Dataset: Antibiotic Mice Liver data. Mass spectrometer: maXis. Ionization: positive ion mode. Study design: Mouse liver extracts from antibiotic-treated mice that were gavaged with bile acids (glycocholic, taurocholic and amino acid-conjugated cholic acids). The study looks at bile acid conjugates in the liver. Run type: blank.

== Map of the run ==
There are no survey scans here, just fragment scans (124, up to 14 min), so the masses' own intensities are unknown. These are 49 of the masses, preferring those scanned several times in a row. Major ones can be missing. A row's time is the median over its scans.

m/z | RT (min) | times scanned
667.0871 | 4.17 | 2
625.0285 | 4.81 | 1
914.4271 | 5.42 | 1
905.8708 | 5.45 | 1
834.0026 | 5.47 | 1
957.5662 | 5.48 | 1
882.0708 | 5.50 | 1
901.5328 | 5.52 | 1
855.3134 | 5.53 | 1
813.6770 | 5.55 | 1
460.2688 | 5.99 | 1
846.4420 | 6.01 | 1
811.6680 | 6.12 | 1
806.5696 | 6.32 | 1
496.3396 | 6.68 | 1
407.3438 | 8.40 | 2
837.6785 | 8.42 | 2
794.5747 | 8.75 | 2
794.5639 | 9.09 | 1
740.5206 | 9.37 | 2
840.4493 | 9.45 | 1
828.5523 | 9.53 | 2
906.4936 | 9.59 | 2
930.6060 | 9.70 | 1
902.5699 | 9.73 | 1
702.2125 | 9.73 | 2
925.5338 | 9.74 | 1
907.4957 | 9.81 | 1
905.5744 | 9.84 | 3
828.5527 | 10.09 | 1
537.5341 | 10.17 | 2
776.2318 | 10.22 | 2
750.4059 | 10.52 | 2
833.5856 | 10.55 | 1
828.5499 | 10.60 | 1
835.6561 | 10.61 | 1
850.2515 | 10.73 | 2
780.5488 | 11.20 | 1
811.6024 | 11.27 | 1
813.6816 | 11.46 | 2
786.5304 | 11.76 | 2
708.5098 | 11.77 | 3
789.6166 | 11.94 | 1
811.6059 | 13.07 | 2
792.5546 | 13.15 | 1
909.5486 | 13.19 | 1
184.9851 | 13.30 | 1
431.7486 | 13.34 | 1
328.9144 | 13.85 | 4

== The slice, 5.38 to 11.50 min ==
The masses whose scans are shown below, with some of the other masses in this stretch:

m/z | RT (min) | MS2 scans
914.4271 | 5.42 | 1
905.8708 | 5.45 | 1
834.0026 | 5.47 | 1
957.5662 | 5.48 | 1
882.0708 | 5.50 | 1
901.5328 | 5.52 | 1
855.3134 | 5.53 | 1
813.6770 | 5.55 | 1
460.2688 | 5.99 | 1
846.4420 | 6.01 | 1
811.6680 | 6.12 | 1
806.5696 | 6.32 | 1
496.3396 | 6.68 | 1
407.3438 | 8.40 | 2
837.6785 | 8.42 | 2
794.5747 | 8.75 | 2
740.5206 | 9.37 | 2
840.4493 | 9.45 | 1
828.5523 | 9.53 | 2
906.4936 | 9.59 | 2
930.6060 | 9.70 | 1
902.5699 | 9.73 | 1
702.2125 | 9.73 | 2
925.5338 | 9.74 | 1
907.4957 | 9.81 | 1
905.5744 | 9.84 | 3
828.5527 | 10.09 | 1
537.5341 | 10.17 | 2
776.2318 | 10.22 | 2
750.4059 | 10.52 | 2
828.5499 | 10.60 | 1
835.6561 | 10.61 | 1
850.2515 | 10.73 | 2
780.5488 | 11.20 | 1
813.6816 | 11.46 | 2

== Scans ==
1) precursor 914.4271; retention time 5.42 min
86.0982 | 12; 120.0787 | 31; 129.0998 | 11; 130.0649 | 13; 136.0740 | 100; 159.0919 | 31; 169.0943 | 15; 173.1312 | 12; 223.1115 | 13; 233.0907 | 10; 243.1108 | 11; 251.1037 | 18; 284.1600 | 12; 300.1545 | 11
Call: Small ions: 173.1312 C13H17+, 130.0649 C9H8N+. Formula: undetermined. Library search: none.

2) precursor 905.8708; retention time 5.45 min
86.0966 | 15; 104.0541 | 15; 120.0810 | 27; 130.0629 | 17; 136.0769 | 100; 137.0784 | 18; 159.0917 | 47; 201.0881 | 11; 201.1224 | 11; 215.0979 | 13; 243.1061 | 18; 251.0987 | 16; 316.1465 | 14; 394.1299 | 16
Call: Small ions: 159.0917 C10H11N2+, 120.0810 C8H10N+, 86.0966 C5H12N+. Formula: undetermined. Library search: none.

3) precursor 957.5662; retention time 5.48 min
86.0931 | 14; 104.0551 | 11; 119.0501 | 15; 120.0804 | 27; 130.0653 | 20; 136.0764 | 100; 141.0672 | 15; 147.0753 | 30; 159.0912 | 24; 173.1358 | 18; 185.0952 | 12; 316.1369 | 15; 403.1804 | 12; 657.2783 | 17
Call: Small ions: 159.0912 C10H11N2+, 147.0753 C5H11N2O3+, 130.0653 C9H8N+, 120.0804 C8H10N+. Formula: undetermined. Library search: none.

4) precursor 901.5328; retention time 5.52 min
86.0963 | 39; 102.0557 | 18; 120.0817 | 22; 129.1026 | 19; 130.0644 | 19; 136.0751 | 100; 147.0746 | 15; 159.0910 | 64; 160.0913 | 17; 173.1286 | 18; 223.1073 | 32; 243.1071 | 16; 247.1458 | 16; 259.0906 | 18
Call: Small ions: 159.0910 C10H11N2+, 130.0644 C9H8N+, 129.1026 C6H13N2O+, 86.0963 C5H12N+. Formula: undetermined. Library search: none.

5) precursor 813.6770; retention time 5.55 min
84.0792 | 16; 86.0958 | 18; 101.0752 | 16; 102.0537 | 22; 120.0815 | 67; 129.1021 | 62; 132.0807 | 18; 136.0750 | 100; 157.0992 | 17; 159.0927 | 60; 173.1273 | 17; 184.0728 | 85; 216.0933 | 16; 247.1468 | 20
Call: Small ions: 132.0807 C9H10N+, 129.1021 C6H13N2O+, 86.0958 C5H12N+. Formula: undetermined. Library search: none.

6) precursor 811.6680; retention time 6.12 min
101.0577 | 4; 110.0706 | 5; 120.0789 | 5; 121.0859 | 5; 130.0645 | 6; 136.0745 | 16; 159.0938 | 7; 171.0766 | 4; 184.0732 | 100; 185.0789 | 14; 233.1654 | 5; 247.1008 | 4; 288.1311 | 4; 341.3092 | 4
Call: [M+H]+ of SM 42:3;O2, C47H91N2O6P (rule-based lipid annotation). Only the total of carbons and double bonds is known.
Fragment ions:
  121.0859 C5H13O3+
  130.0645 C9H8N+
  136.0745 C8H10NO+

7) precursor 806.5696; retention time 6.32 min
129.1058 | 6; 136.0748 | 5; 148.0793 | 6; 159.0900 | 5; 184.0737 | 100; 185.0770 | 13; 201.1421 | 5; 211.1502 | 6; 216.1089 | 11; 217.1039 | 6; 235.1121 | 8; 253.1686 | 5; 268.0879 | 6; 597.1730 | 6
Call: Level 3: PC 38:6 | C46H80NO8P | [M+H]+.
Fragment ions:
  136.0748 C8H10NO+
  235.1121 C17H15O+

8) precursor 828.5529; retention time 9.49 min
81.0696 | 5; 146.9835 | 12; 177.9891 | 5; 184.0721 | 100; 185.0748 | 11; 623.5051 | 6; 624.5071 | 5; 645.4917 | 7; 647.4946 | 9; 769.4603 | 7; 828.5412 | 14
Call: Tentative composition C46H80NNaO8P+.
Fragment ions:
  81.0696 C6H9+
  146.9835 C4H4O4P+
  177.9891 C4H5NO5P+
  828.5412 precursor

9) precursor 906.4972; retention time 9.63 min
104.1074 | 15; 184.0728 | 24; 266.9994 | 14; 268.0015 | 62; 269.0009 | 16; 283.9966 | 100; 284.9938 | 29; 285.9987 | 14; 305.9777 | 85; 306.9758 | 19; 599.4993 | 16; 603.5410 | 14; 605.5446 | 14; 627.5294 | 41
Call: Small ions: 104.1074 C5H14NO+. Formula: undetermined. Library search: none.

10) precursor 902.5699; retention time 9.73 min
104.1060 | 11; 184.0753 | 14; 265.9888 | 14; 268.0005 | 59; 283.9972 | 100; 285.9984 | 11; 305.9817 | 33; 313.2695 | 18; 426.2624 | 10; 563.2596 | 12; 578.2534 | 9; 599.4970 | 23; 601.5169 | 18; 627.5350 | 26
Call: Small ions: 104.1060 C5H14NO+. Formula: undetermined. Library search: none.

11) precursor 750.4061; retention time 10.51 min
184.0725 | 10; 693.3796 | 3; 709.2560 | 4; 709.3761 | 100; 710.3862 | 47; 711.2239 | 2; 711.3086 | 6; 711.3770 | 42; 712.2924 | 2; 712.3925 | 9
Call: Ranked ion formulas (unconfirmed): C39H60NO13+ 0.23. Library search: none.

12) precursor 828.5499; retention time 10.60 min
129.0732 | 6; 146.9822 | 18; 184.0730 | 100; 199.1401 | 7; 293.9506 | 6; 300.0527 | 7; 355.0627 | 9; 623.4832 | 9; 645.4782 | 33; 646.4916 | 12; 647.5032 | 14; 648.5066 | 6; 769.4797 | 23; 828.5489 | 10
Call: Tentative composition C46H80NNaO8P+.
Fragment ions:
  146.9822 C2H5NaO4P+
  647.5032 C43H67O4+
  828.5489 precursor

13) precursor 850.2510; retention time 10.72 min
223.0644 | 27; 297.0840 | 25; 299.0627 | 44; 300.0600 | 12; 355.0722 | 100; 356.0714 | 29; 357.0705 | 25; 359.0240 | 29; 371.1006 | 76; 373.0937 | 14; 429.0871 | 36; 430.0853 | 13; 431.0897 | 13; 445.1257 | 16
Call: Likely siloxane background ion.

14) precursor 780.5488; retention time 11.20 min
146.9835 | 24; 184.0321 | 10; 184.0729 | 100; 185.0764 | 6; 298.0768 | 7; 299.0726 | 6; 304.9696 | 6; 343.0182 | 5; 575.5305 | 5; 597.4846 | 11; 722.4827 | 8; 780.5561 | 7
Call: Tentative composition C42H80NNaO8P+.
Fragment ions:
  146.9835 C4H4O4P+
  780.5561 precursor

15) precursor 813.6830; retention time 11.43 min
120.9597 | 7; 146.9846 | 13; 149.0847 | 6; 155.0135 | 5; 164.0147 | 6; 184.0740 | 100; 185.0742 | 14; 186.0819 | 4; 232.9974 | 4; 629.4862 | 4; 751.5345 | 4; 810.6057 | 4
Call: Tentative composition C47H94N2O6P+. This scan alone may not settle the call.

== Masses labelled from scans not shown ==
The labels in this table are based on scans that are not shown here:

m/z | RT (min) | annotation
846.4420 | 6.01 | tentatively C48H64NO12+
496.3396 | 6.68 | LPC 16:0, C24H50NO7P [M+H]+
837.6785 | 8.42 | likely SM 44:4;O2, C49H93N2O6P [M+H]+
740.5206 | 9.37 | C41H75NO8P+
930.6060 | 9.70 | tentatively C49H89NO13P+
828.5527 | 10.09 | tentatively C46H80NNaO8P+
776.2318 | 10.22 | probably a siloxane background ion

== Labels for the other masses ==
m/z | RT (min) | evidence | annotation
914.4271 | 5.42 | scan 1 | not assigned
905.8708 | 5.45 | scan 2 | not assigned
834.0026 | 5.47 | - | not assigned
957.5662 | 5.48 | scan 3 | not assigned
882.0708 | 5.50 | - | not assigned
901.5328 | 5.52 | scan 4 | not assigned
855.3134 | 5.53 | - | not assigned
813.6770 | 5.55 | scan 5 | not assigned
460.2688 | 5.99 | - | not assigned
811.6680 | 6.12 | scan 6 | SM 42:3;O2, C47H91N2O6P [M+H]+
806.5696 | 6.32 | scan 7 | PC 38:6, C46H80NO8P [M+H]+
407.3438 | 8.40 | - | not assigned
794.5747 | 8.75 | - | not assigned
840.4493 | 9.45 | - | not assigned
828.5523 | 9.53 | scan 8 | tentatively C46H80NNaO8P+
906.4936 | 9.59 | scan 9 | not assigned
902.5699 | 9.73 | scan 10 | not assigned
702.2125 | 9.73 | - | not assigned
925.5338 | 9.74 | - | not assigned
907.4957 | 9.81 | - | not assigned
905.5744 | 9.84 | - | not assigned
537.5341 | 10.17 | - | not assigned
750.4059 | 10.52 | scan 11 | not assigned
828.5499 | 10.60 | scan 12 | tentatively C46H80NNaO8P+
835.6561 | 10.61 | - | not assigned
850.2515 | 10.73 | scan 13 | probably a siloxane background ion
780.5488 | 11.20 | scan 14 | tentatively C42H80NNaO8P+
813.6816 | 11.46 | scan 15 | tentatively C47H94N2O6P+